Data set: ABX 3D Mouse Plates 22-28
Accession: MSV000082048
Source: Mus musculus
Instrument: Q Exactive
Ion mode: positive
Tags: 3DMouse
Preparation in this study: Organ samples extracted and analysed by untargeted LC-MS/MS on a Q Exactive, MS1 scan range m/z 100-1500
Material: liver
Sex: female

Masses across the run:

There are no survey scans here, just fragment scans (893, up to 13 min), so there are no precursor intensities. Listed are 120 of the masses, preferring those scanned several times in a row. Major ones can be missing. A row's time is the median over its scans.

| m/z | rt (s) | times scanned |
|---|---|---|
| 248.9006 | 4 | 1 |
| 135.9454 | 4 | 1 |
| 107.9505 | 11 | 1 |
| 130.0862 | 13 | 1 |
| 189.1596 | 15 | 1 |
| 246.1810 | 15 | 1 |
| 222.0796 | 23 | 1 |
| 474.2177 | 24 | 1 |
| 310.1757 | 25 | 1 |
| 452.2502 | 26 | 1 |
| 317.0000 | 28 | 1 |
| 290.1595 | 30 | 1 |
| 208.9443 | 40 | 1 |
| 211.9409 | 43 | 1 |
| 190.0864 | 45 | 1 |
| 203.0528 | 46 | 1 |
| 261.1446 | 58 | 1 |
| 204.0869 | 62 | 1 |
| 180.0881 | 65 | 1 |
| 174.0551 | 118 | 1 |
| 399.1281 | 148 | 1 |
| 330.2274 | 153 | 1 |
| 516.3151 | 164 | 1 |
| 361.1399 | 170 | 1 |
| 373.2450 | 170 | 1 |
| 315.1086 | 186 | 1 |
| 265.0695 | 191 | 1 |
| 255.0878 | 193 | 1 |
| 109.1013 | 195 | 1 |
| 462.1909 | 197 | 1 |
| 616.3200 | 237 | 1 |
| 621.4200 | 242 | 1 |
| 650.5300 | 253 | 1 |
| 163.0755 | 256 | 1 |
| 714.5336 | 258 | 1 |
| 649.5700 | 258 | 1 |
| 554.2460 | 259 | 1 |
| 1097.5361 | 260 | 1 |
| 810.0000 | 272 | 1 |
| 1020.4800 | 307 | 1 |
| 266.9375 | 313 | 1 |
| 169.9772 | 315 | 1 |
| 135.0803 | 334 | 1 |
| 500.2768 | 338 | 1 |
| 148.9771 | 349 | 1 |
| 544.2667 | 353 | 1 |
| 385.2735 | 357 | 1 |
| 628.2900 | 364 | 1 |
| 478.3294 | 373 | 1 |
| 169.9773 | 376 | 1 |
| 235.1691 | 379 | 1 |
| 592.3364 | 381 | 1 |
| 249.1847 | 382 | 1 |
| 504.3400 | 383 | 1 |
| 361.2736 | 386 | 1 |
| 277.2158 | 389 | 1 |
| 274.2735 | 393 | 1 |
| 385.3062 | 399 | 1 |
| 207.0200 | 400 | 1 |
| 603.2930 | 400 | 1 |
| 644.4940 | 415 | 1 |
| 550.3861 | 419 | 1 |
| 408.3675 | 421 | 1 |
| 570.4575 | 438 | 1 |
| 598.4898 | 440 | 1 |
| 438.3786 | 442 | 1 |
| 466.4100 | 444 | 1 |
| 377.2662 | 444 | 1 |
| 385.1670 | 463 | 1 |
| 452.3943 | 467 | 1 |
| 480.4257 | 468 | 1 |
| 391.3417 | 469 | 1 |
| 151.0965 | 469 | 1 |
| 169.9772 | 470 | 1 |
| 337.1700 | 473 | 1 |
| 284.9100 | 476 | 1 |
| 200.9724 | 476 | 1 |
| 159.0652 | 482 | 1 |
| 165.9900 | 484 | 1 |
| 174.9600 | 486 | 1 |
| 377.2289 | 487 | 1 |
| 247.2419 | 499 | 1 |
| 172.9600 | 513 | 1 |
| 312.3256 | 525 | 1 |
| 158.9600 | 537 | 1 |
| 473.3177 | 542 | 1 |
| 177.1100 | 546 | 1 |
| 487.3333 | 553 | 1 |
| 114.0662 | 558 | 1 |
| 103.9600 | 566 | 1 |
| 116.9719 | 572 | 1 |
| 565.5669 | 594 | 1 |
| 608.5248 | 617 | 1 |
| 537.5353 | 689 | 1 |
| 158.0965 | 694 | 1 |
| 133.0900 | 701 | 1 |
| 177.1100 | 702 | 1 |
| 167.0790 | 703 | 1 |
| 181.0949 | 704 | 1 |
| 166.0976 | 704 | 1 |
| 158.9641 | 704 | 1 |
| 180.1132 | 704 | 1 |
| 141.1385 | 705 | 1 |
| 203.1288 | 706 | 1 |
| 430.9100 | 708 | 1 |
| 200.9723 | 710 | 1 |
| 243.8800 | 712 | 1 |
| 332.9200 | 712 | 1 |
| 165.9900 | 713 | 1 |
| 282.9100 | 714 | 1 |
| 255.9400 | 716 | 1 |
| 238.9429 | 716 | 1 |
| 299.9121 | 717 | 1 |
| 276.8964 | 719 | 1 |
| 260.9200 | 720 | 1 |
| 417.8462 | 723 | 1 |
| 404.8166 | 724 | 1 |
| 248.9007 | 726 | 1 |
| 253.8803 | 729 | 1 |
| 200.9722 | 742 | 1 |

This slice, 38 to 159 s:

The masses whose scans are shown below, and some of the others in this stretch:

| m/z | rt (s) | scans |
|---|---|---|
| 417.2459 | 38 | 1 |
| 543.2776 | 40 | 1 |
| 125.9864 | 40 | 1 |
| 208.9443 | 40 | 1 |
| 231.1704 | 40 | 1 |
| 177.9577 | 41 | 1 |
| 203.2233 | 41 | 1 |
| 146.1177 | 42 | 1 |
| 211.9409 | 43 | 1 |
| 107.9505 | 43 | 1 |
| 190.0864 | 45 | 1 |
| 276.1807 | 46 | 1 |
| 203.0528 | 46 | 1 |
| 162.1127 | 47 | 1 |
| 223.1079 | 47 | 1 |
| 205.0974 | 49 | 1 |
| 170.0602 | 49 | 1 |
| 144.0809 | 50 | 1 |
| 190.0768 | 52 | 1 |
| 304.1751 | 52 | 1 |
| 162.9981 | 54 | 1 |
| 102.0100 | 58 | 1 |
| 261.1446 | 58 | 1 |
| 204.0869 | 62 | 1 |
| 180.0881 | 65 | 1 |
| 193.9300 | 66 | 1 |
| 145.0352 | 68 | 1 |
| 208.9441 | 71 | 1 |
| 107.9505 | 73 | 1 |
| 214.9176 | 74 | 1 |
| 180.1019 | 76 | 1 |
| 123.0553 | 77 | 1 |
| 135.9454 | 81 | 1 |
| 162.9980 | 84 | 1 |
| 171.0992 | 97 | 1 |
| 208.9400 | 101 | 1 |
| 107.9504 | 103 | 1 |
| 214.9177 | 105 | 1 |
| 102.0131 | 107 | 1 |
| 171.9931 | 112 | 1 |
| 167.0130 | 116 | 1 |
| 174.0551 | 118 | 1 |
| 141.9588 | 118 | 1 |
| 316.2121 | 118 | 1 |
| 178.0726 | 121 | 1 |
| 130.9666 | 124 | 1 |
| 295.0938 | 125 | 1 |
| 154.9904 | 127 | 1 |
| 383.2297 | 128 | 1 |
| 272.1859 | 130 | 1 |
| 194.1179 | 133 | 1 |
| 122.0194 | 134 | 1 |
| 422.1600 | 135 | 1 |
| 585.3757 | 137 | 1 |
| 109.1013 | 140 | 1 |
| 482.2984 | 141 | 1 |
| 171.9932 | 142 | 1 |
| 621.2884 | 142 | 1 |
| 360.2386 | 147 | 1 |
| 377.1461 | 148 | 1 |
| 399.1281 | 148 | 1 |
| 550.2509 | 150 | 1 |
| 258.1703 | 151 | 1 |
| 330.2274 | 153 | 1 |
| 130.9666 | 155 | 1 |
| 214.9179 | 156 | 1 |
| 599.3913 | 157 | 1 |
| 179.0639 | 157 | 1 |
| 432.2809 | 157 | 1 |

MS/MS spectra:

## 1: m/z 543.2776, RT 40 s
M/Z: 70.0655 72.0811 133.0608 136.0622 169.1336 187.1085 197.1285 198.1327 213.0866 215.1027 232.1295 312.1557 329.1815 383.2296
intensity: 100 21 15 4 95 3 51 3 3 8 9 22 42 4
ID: C23H39N6O9+; most likely C23H38N6O9 as [M+H]+. No structure assigned. Estimated probability 1.00. Likely class: Polypeptides.
Chance of each structure for C23H38N6O9 [M+H]+:
- CC(C)C(N)C(=O)NC(CC(=O)O)C(=O)N1CCCC1C(=O)NC(C(=O)NC(CC(N)=O)C(=O)O)C(C)C (in silico), p=0.20
- not listed, p=0.80
Peak assignments:
- 70.0655 C4H8N+
- 72.0811 C4H10N+
- 133.0608 C4H9N2O3+
- 169.1336 C9H17N2O+
- 197.1285 C10H17N2O2+
- 215.1027 C9H15N2O4+
- 232.1295 C9H18N3O4+
- 312.1557 C14H22N3O5+

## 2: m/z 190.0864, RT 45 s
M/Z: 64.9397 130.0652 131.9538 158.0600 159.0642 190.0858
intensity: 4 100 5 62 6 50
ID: C11H12NO2+; most likely C11H11NO2 as [M+H]+. No structure assigned. Estimated probability 0.91.
Chance of each structure for C11H11NO2 [M+H]+:
- 5-(methoxymethyl)quinolin-8-ol, COCc1ccc(O)c2ncccc12, p=0.11
- 4-(methoxymethyl)-1H-quinolin-2-one, COCc1cc(=O)[nH]c2ccccc12, p=0.03
- not listed, p=0.86
Peak assignments:
- 130.0652 C9H8N+ loss of C2H4O2
- 158.0600 C10H8NO+ loss of CH4O
- 190.0858 precursor

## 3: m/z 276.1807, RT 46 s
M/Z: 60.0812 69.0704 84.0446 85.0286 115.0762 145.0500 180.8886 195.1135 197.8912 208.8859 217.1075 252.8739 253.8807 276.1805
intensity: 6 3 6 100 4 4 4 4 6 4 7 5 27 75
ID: [M+H]+ of CAR 6:0;O, C13H25NO5 (rule-based lipid annotation). The places of the oxygens and of any double bond are not determined.
Peak assignments:
- 60.0812 C3H10N+
- 84.0446 C4H6NO+ loss of C9H20O4
- 85.0286 C4H5O2+ loss of C9H21NO3
- 145.0500 C6H9O4+ loss of C7H17NO
- 217.1075 C10H17O5+ loss of C3H9N
- 276.1805 precursor

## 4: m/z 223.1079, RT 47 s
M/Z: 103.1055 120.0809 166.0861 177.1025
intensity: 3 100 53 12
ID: [M+H]+ of C11H14N2O3: Glycyl-phenylalanine, NCC(=O)NC(Cc1ccccc1)C(=O)O, or an isomer much like it. Estimated probability 0.93. Likely class: Carboxylic acids and derivatives.
Peak assignments:
- 120.0809 C8H10N+ loss of C3H5NO3
- 166.0861 C9H12NO2+ loss of C2H3NO
- 177.1025 C10H13N2O+ loss of CH2O2

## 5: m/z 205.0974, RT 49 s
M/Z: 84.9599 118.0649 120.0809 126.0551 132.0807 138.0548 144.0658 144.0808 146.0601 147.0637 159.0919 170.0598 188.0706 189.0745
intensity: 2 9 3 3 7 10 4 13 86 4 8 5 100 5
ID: [M+H]+, C11H12N2O2, NC(Cc1c[nH]c2ccccc12)C(=O)O, Tryptophan [level 2] Alternative with the same formula: O=C(O)CNCc1c[nH]c2ccccc12. (Organoheterocyclic compounds > Indoles and derivatives).
Peak assignments:
- 118.0649 C8H8N+ loss of C3H5NO2
- 132.0807 C9H10N+ loss of C2H3NO2
- 144.0808 C10H10N+ loss of CH3NO2
- 146.0601 C9H8NO+ loss of C2H5NO
- 159.0919 C10H11N2+ loss of CH2O2
- 170.0598 C11H8NO+ loss of H2O + NH3
- 188.0706 C11H10NO2+ loss of NH3

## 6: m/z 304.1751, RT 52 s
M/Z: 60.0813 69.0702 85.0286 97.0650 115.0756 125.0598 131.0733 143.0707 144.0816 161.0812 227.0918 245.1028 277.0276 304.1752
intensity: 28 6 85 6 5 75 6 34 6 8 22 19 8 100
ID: [M+H]+ of CAR 7:1;O2, C14H25NO6 (rule-based lipid annotation). Only the carbons, unsaturation and extra oxygens of the chain are known.
Peak assignments:
- 60.0813 C3H10N+
- 69.0702 C5H9+
- 85.0286 C4H5O2+
- 97.0650 C6H9O+
- 115.0756 C6H11O2+ loss of C8H15NO4
- 125.0598 C7H9O2+ loss of C7H17NO4
- 143.0707 C7H11O3+ loss of C7H15NO3
- 144.0816 C10H10N+
- 161.0812 C7H13O4+ loss of C7H13NO2
- 227.0918 C11H15O5+
- 245.1028 C11H17O6+ loss of C3H9N
- 304.1752 precursor

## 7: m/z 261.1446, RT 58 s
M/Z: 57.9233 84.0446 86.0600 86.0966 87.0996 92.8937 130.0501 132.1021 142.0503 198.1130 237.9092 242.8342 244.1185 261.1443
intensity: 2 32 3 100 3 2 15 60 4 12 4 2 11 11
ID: Putatively gamma-Glutamylleucine (C11H20N2O5, [M+H]+): CC(C)CC(N=C(O)CCC(N)C(=O)O)C(=O)O Regioisomers cannot be ruled out by MS2. (Carboxylic acids and derivatives).
Peak assignments:
- 84.0446 C4H6NO+ loss of C7H15NO4
- 86.0600 C4H8NO+ loss of C7H13NO4
- 86.0966 C5H12N+ loss of C6H9NO5
- 130.0501 C5H8NO3+ loss of C6H13NO2
- 132.1021 C6H14NO2+ loss of C5H7NO3
- 142.0503 C6H8NO3+ loss of C5H13NO2
- 198.1130 C10H16NO3+ loss of CH5NO2
- 244.1185 C11H18NO5+ loss of NH3
- 261.1443 precursor

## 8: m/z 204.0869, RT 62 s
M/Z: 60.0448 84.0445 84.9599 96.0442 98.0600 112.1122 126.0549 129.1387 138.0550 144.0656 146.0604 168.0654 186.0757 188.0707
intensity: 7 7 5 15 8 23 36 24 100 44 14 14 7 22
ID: Composition C8H14NO5+; not identified further. Estimated probability 1.00. Likely class: Organooxygen compounds.
Peak assignments:
- 60.0448 C2H6NO+ loss of C6H8O4
- 84.0445 C4H6NO+ loss of C4H8O4
- 96.0442 C5H6NO+ loss of C3H8O4
- 98.0600 C5H8NO+ loss of C3H6O4
- 126.0549 C6H8NO2+ loss of C2H6O3
- 138.0550 C7H8NO2+
- 144.0656 C6H10NO3+ loss of C2H4O2
- 168.0654 C8H10NO3+ loss of 2 H2O
- 186.0757 C8H12NO4+ loss of H2O

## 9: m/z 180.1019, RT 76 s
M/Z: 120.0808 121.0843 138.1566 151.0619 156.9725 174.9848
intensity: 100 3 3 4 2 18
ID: C10H14NO2+; most likely C10H13NO2 as [M+H]+. No structure assigned. Estimated probability 0.99.
Chance of each structure for C10H13NO2 [M+H]+:
- Methyl l-phenylalaninate, COC(=O)C(N)Cc1ccccc1, p=0.44
- not listed, p=0.56
Peak assignments:
- 120.0808 C8H10N+ loss of C2H4O2

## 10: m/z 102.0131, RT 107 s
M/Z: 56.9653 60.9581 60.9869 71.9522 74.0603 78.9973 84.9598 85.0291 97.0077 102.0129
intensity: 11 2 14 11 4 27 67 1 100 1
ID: Reads as inorganic or metal-containing ion. Estimated probability 0.80.

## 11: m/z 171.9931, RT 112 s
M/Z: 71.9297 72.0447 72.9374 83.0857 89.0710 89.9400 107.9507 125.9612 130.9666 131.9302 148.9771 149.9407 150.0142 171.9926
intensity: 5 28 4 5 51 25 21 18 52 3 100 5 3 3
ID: Reads as inorganic or metal-containing ion. Estimated probability 0.80.

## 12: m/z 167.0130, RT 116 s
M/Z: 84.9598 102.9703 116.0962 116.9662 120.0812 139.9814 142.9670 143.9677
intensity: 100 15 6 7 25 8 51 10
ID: Reads as calcium adduct ion (CaC5H7N2O2+). Estimated probability 0.86.

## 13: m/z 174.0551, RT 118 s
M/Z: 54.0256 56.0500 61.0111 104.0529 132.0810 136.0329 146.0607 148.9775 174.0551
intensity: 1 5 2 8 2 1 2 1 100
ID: Composition C10H8NO2+; not identified further. This scan alone may not settle the call.

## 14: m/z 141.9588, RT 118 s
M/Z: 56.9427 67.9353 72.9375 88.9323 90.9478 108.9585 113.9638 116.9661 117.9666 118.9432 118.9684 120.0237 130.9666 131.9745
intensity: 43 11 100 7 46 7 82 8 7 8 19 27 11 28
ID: Reads as inorganic or metal-containing ion. Estimated probability 0.80.

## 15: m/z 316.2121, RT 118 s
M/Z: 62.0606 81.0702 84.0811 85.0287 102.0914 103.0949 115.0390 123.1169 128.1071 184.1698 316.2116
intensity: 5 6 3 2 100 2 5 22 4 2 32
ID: C16H30NO5+; most likely C16H29NO5 as [M+H]+. No structure assigned. Estimated probability 0.91. Likely class: Fatty Acyls.
Chance of each structure for C16H29NO5 [M+H]+:
- COC(=O)CCC(=O)OCCN1C(C)(C)CC(O)CC1(C)C, p=0.11
- CC1(C)CC(OC(=O)CCCC(=O)O)CC(C)(C)N1CCO (in silico), p=0.03
- COC(=O)CCC(=O)OC1CC(C)(C)N(CCO)C(C)(C)C1 (in silico), p=0.03
- not listed, p=0.83
Peak assignments:
- 62.0606 C2H8NO+
- 81.0702 C6H9+
- 102.0914 C5H12NO+
- 115.0390 C5H7O3+
- 123.1169 C9H15+ loss of C7H15NO5
- 128.1071 C7H14NO+ loss of C9H16O4
- 316.2116 precursor

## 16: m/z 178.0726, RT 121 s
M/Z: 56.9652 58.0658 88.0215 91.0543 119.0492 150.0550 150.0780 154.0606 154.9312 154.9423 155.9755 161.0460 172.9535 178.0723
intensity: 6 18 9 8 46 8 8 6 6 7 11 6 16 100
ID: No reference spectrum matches. No formula scored well. Losses from the precursor: NH3 to 161.0460, CO to 150.0780. Small ions: 58.0658 C3H8N+.

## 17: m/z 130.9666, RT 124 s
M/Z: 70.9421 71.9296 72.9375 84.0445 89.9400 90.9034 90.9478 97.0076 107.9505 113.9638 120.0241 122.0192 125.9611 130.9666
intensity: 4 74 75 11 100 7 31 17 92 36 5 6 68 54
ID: Reads as iron adduct ion (FeC2H5NO2+). Estimated probability 0.97.

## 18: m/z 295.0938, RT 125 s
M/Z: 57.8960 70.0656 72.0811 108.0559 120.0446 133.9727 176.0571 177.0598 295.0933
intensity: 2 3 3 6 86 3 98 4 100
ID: Composition C14H11N6O2+; not identified further. Estimated probability 0.97. Likely class: Pteridines and derivatives.
Peak assignments:
- 108.0559 C5H6N3+ loss of C9H5N3O2
- 120.0446 C7H6NO+ loss of C7H5N5O
- 176.0571 C7H6N5O+ loss of C7H5NO
- 295.0933 precursor

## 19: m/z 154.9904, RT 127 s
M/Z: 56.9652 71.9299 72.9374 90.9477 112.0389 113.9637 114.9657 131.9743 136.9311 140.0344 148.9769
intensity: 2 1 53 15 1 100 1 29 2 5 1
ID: Reads as inorganic or metal-containing ion. Estimated probability 0.80.

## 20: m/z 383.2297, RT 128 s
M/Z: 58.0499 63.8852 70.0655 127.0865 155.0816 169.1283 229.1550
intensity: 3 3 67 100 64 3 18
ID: C18H31N4O5+; most likely C18H30N4O5 as [M+H]+. No structure assigned. Estimated probability 1.00. Likely class: Polypeptides.
Chance of each structure for C18H30N4O5 [M+H]+:
- CC(C)CC(NC(=O)C1CCCN1C(=O)C1CCCN1C(=O)CN)C(=O)O (in silico), p=0.10
- CCC(C)C(NC(=O)C1CCCN1C(=O)C1CCCN1C(=O)CN)C(=O)O (in silico), p=0.06
- not listed, p=0.84
Peak assignments:
- 70.0655 C4H8N+
- 127.0865 C6H11N2O+
- 155.0816 C7H11N2O2+
- 229.1550 C11H21N2O3+ loss of C7H10N2O2

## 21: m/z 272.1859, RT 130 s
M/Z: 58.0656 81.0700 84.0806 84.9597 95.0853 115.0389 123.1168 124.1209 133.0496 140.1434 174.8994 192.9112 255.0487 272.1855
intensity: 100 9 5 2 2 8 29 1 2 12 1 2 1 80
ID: C14H26NO4+; most likely C14H25NO4 as [M+H]+. No structure assigned. Estimated probability 0.98. Likely class: Fatty Acyls.
Chance of each structure for C14H25NO4 [M+H]+:
- COC(=O)CCC(=O)OC1CC(C)(C)NC(C)(C)C1, p=0.25
- CC1(C)CC(OC(=O)CCCC(=O)O)CC(C)(C)N1, p=0.23
- CC(CC(=O)OC1CC(C)(C)NC(C)(C)C1)C(=O)O, p=0.04
- not listed, p=0.48
Peak assignments:
- 58.0656 C3H8N+
- 81.0700 C6H9+ loss of C8H17NO4
- 84.0806 C5H10N+ loss of C9H16O4
- 115.0389 C5H7O3+ loss of C9H19NO
- 123.1168 C9H15+ loss of C5H11NO4
- 140.1434 C9H18N+ loss of C5H8O4
- 272.1855 precursor

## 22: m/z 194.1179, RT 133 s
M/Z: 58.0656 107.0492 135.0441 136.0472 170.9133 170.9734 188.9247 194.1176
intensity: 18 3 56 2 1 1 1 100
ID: [M]+ of C11H16NO2; best candidate, uncertain: (4-carboxyphenyl)methyl-trimethylazanium, C[N+](C)(C)Cc1ccc(C(=O)O)cc1. Estimated probability 0.58.
Chance of each structure for C11H16NO2 [M]+:
- (4-carboxyphenyl)methyl-trimethylazanium, C[N+](C)(C)Cc1ccc(C(=O)O)cc1, p=0.58
- (3-carboxyphenyl)methyl-trimethylazanium, C[N+](C)(C)Cc1cccc(C(=O)O)c1, p=0.06
- not listed, p=0.36
Peak assignments:
- 58.0656 C3H8N+ loss of C8H8O2
- 107.0492 C7H7O+ loss of C4H9NO
- 135.0441 C8H7O2+ loss of C3H9N
- 194.1176 precursor

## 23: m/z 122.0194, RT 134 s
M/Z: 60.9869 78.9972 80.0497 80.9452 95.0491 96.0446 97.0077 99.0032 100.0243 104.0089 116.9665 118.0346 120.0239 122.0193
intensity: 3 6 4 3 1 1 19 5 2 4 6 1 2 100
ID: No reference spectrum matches. No formula scored well. Losses from the precursor: H2O to 104.0089.

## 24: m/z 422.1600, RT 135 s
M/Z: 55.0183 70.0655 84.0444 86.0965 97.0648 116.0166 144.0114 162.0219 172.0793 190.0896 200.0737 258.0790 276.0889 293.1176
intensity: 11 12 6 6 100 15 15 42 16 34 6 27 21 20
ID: C16H28N3O8S+; most likely C16H27N3O8S as [M+H]+. No structure assigned. Estimated probability 0.93. Likely class: Carboxylic acids and derivatives.
Chance of each structure for C16H27N3O8S [M+H]+:
- CCCC(CC(=O)O)SCC(NC(=O)CCC(N)C(=O)O)C(=O)NCC(=O)O (in silico), p=0.11
- CCC(O)C(CC=O)SCC(NC(=O)CCC(N)C(=O)O)C(=O)NCC(=O)O (in silico), p=0.03
- not listed, p=0.86
Peak assignments:
- 55.0183 C3H3O+
- 70.0655 C4H8N+
- 84.0444 C4H6NO+
- 86.0965 C5H12N+
- 97.0648 C6H9O+
- 116.0166 C4H6NOS+
- 144.0114 C5H6NO2S+
- 162.0219 C5H8NO3S+
- 172.0793 C8H14NOS+
- 190.0896 C8H16NO2S+
- 200.0737 C9H14NO2S+
- 258.0790 C11H16NO4S+ loss of C5H12N2O4
- 276.0889 C11H18NO5S+ loss of C5H10N2O3
- 293.1176 C11H21N2O5S+ loss of C5H7NO3

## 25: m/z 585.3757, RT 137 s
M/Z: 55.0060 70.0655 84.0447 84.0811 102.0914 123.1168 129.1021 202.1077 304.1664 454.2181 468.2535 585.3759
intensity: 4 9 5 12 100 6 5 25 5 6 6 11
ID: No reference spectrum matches. Ranked ion formulas (unconfirmed): C30H53N2O9+ 0.10. Small ions: 123.1168 C9H15+, 102.0914 C5H12NO+, 84.0811 C5H10N+, 70.0655 C4H8N+.

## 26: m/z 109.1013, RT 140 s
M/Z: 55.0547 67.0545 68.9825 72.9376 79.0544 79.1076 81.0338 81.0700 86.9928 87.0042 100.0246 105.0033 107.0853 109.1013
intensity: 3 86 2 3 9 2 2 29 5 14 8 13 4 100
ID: Composition C8H13+; not identified further. Estimated probability 1.00.
Peak assignments:
- 67.0545 C5H7+ loss of C3H6
- 79.0544 C6H7+ loss of C2H6
- 81.0700 C6H9+ loss of C2H4
- 109.1013 precursor

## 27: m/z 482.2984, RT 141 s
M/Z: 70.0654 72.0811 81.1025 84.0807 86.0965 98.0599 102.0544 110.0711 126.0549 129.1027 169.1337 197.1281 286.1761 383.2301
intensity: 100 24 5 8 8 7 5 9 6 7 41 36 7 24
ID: C23H40N5O6+; most likely C23H39N5O6 as [M+H]+. No structure assigned. Estimated probability 0.96. Likely class: Polypeptides.
Chance of each structure for C23H39N5O6 [M+H]+:
- CC(NC(=O)C(NC(=O)C1CCCN1C(=O)C1CCCN1C(=O)C(N)C(C)C)C(C)C)C(=O)O (in silico), p=0.23
- not listed, p=0.77
Peak assignments:
- 70.0654 C4H8N+
- 72.0811 C4H10N+
- 84.0807 C5H10N+
- 86.0965 C5H12N+
- 98.0599 C5H8NO+
- 102.0544 C4H8NO2+
- 110.0711 C5H8N3+
- 126.0549 C6H8NO2+
- 129.1027 C6H13N2O+
- 169.1337 C9H17N2O+
- 197.1281 C10H17N2O2+
- 286.1761 C13H24N3O4+ loss of C10H16N2O2
- 383.2301 C18H31N4O5+ loss of C5H9NO

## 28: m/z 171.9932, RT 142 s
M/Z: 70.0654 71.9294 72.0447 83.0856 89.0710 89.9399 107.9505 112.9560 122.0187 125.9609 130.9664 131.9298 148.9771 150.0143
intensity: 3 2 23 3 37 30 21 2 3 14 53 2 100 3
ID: Reads as inorganic or metal-containing ion. Estimated probability 0.80.

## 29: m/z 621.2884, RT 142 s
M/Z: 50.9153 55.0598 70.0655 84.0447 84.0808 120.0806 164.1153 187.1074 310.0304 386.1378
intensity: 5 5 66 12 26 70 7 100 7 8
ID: Best ion formula, uncertain: C28H41N6O10+. Estimated probability 0.69.
Peak assignments:
- 70.0655 C4H8N+
- 84.0447 C4H6NO+
- 84.0808 C5H10N+
- 120.0806 C8H10N+
- 187.1074 C8H15N2O3+
- 310.0304 C11H8N3O8+

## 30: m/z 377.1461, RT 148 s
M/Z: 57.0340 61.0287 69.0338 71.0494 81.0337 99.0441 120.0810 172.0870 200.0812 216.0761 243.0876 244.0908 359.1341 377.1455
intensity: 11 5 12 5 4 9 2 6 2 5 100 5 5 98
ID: Neutral formula C17H20N4O6 ([M+H]+); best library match Riboflavin, SMILES c1(=O)[nH]c(=O)nc2n(CC(O)C(O)C(O)CO)c3cc(C)c(C)cc3nc1-2. Stereochemistry is not determined. Compound class: Pteridines and derivatives.
Peak assignments:
- 57.0340 C3H5O+
- 61.0287 C2H5O2+
- 69.0338 C4H5O+
- 71.0494 C4H7O+
- 81.0337 C5H5O+
- 99.0441 C5H7O2+
- 172.0870 C10H10N3+
- 200.0812 C11H10N3O+ loss of C6H11NO5
- 216.0761 C11H10N3O2+ loss of C6H11NO4
- 359.1341 C17H19N4O5+ loss of H2O
- 377.1455 precursor

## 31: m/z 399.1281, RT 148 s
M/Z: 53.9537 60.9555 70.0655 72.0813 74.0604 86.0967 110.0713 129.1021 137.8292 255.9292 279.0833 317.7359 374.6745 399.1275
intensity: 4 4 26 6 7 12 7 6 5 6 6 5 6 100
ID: Comes out with scan 30, and together they fit one molecule, C17H20N4O6, as [M+H]+ there and [M+Na]+ here. [M+Na]+ of C17H20N4O6, probably Riboflavin, Cc1cc2nc3c(=O)[nH]c(=O)nc-3n(CC(O)C(O)C(O)CO)c2cc1C. This scan alone may not settle the call. Estimated probability 0.76.
Chance of each structure for C17H20N4O6 [M+Na]+:
- Riboflavin, Cc1cc2nc3c(=O)[nH]c(=O)nc-3n(CC(O)C(O)C(O)CO)c2cc1C, p=0.76
- not listed, p=0.24
Peak assignments:
- 70.0655 C4H8N+
- 72.0813 C4H10N+
- 74.0604 C3H8NO+
- 86.0967 C5H12N+
- 110.0713 C5H8N3+
- 129.1021 C6H13N2O+
- 279.0833 C12H16NaO6+ loss of C5H4N4
- 399.1275 precursor

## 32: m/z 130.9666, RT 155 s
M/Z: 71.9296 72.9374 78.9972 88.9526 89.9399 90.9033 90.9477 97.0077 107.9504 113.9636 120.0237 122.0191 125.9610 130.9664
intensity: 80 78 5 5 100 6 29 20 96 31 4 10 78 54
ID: Reads as inorganic or metal-containing ion. Estimated probability 0.80.

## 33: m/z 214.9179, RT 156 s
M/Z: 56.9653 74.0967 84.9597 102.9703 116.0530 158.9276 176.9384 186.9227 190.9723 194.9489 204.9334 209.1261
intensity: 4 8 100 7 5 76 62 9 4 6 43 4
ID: Reads as inorganic or metal-containing ion. Estimated probability 0.80.

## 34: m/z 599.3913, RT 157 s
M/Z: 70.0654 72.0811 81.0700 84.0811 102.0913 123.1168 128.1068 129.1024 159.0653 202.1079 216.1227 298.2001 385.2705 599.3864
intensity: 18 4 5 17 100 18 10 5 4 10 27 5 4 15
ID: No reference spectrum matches. Ranked ion formulas (unconfirmed): C31H55N2O9+ 0.11. Small ions: 123.1168 C9H15+, 102.0913 C5H12NO+, 84.0811 C5H10N+, 70.0654 C4H8N+. Often a marker: 84.0811 (lysine or pipecolate immonium), 70.0654 (proline immonium); isomers are possible.

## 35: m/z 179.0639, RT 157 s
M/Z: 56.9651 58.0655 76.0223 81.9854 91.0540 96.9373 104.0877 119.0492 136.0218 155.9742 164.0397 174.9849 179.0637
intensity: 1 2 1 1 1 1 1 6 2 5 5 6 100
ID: Best ion formula, uncertain: C9H11N2S+. The call may need more than this one scan.

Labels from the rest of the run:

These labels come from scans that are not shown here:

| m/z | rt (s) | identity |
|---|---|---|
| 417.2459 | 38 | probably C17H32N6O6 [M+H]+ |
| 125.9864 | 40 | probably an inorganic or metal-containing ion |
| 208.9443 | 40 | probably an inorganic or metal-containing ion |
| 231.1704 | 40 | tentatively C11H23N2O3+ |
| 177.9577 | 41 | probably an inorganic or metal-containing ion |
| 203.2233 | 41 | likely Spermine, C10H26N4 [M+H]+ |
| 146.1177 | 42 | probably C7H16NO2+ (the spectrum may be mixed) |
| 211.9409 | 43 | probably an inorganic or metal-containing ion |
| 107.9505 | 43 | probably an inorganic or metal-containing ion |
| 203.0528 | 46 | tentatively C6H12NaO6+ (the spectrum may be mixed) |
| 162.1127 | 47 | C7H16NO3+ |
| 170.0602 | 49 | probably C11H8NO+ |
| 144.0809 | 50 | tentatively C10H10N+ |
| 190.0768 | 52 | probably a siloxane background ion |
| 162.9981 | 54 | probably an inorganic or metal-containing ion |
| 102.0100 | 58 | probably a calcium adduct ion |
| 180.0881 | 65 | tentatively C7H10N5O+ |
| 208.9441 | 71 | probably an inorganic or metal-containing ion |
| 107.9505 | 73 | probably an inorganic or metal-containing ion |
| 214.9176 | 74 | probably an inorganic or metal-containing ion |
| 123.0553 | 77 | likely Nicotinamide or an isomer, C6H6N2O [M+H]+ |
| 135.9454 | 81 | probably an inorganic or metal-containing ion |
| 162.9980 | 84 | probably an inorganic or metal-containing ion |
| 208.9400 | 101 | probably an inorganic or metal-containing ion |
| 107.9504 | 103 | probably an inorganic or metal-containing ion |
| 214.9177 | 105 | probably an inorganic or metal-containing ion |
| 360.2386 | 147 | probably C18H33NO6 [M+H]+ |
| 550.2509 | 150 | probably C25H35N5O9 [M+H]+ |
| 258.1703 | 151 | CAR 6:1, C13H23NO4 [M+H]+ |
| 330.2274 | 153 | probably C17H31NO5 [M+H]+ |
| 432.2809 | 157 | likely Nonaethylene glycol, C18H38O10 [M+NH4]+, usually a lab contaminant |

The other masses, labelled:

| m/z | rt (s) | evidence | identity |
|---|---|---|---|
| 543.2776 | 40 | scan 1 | probably C23H38N6O9 [M+H]+ |
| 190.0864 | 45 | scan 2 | probably C11H11NO2 [M+H]+ |
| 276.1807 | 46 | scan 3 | CAR 6:0;O, C13H25NO5 [M+H]+ |
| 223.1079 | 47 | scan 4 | Glycyl-phenylalanine or an isomer, C11H14N2O3 [M+H]+ |
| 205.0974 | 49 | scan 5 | putatively Tryptophan or an isomer, C11H12N2O2 [M+H]+ |
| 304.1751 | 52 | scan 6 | CAR 7:1;O2, C14H25NO6 [M+H]+ |
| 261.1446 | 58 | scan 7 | putatively gamma-Glutamylleucine or an isomer, C11H20N2O5 [M+H]+ |
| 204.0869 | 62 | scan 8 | C8H14NO5+ |
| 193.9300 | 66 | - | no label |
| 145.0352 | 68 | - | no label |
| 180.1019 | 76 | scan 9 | probably C10H13NO2 [M+H]+ |
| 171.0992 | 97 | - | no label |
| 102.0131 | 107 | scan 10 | probably an inorganic or metal-containing ion |
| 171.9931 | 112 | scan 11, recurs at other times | probably an inorganic or metal-containing ion (perhaps background, or a peak's tail) |
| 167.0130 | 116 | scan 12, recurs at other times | probably a calcium adduct ion (perhaps background, or a peak's tail) |
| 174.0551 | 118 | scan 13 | probably C10H8NO2+ |
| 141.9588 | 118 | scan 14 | probably an inorganic or metal-containing ion |
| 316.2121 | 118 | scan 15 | probably C16H29NO5 [M+H]+ |
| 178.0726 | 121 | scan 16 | no label |
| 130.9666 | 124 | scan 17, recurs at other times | probably an iron adduct ion (perhaps background, or a peak's tail) |
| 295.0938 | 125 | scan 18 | C14H11N6O2+ |
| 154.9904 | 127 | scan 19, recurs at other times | probably an inorganic or metal-containing ion (perhaps background, or a peak's tail) |
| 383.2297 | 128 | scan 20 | probably C18H30N4O5 [M+H]+ |
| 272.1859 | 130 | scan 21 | probably C14H25NO4 [M+H]+ |
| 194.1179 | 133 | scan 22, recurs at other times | tentatively (4-carboxyphenyl)methyl-trimethylazanium, C11H16NO2 [M]+, usually a lab contaminant (perhaps background, or a peak's tail) |
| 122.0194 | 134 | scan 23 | no label |
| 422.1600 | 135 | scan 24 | probably C16H27N3O8S [M+H]+ |
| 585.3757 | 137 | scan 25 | no label |
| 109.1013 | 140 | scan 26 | C8H13+ |
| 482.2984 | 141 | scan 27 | probably C23H39N5O6 [M+H]+ |
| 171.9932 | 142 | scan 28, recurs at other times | probably an inorganic or metal-containing ion (perhaps background, or a peak's tail) |
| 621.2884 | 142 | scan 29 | tentatively C28H41N6O10+ |
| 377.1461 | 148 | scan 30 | putatively Riboflavin, C17H20N4O6 [M+H]+ |
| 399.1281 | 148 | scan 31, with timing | probably [M+Na]+ of the molecule that gives 377.1461 (putatively Riboflavin) |
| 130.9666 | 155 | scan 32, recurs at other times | probably an inorganic or metal-containing ion (perhaps background, or a peak's tail) |
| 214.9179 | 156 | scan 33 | probably an inorganic or metal-containing ion |
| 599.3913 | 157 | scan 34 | no label |
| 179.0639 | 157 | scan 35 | tentatively C9H11N2S+ |

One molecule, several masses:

- At 148 s, 2 masses probably come from one molecule, putatively Riboflavin (C17H20N4O6): 377.1461 [M+H]+ and 399.1281 [M+Na]+.